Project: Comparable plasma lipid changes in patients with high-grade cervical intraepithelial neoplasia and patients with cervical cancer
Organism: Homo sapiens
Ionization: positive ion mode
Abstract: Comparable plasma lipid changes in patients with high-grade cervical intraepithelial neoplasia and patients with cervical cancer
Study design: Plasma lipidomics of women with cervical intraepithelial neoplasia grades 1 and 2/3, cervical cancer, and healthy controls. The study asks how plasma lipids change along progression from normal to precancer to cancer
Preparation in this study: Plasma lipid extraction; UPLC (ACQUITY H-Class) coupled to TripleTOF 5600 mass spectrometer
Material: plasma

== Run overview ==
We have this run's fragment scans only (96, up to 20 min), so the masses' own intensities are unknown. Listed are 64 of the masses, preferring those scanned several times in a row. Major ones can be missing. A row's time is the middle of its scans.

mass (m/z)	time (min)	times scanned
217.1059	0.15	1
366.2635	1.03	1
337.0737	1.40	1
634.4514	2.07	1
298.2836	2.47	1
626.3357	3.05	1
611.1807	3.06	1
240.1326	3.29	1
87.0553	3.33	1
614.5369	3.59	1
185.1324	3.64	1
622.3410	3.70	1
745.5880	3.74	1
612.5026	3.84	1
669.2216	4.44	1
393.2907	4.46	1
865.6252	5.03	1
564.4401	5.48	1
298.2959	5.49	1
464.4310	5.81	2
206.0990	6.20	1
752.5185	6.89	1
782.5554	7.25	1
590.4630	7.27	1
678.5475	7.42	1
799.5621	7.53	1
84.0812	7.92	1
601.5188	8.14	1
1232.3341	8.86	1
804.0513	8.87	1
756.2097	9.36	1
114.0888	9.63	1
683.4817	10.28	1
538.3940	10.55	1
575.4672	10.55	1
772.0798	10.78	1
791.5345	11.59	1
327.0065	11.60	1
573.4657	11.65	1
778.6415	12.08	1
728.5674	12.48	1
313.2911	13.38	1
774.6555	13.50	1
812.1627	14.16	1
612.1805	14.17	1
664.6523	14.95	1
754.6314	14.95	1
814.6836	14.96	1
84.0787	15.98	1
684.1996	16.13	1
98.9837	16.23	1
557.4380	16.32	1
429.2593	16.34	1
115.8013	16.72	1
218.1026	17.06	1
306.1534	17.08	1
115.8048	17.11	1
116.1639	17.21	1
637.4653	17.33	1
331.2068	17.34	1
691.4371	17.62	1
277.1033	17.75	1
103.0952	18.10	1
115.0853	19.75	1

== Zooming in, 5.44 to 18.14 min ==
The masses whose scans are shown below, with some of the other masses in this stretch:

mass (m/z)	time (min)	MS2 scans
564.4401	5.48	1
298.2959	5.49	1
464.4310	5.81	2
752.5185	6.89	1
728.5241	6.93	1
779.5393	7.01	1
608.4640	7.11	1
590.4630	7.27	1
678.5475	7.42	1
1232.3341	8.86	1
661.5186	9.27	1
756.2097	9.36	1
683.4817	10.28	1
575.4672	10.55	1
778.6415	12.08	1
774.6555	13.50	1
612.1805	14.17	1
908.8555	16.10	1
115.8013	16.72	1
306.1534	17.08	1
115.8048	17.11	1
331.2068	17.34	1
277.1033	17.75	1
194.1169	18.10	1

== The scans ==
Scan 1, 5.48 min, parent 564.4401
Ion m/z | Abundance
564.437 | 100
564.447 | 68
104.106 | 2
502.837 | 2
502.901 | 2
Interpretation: Tentatively the lipid LPC O-22:1 (C30H62NO6P, [M+H]+).

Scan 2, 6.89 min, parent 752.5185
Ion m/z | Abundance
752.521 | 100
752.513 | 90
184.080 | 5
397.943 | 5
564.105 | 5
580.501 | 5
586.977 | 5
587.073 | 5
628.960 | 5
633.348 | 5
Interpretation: Best ion formula, uncertain: C42H75NO8P+. A better scan would help confirm this.

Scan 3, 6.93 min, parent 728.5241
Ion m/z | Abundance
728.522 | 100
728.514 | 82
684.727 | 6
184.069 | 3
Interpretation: Best ion formula, uncertain: C40H75NO8P+. A better scan would help confirm this.

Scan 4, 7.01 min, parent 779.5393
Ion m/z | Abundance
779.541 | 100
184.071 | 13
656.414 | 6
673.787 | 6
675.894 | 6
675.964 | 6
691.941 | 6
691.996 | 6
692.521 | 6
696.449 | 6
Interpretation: Best ion formula, uncertain: C44H77NO8P+. What was isolated is the M+1 isotope of that ion.

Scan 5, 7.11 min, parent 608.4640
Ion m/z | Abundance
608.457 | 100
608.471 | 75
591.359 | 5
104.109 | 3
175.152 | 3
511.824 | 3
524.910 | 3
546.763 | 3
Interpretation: Best ion formula, uncertain: C32H67NO7P+.

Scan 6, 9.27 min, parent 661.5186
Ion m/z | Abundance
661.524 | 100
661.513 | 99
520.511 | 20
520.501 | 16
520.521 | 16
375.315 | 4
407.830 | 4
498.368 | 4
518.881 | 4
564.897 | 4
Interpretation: Likely inorganic or metal-containing ion.

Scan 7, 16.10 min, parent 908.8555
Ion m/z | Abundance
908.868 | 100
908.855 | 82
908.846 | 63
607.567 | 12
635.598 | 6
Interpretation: Assigned ions: 635.598 C41H79O4+, 607.567 C39H75O4+. Best ion formula, uncertain: C57H114NO6+.

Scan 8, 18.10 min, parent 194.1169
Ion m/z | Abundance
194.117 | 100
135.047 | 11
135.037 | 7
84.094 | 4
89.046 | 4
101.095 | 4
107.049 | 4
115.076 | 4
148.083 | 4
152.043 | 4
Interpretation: Best ion formula, uncertain: C11H16NO2+. A better scan would help confirm this.

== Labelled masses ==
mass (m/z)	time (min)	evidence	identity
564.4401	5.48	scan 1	tentatively LPC O-22:1, C30H62NO6P [M+H]+
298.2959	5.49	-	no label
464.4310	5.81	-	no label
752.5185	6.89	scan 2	tentatively C42H75NO8P+
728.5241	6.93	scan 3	tentatively C40H75NO8P+
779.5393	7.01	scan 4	perhaps an isotope peak of C44H77NO8P+
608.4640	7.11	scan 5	tentatively C32H67NO7P+
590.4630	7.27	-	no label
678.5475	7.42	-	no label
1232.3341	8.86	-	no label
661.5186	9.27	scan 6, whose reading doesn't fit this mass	no label
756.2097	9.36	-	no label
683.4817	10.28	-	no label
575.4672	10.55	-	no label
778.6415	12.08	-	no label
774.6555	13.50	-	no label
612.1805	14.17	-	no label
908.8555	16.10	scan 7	tentatively C57H114NO6+
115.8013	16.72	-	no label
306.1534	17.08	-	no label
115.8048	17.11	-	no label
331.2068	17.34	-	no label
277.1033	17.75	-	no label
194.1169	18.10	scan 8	tentatively C11H16NO2+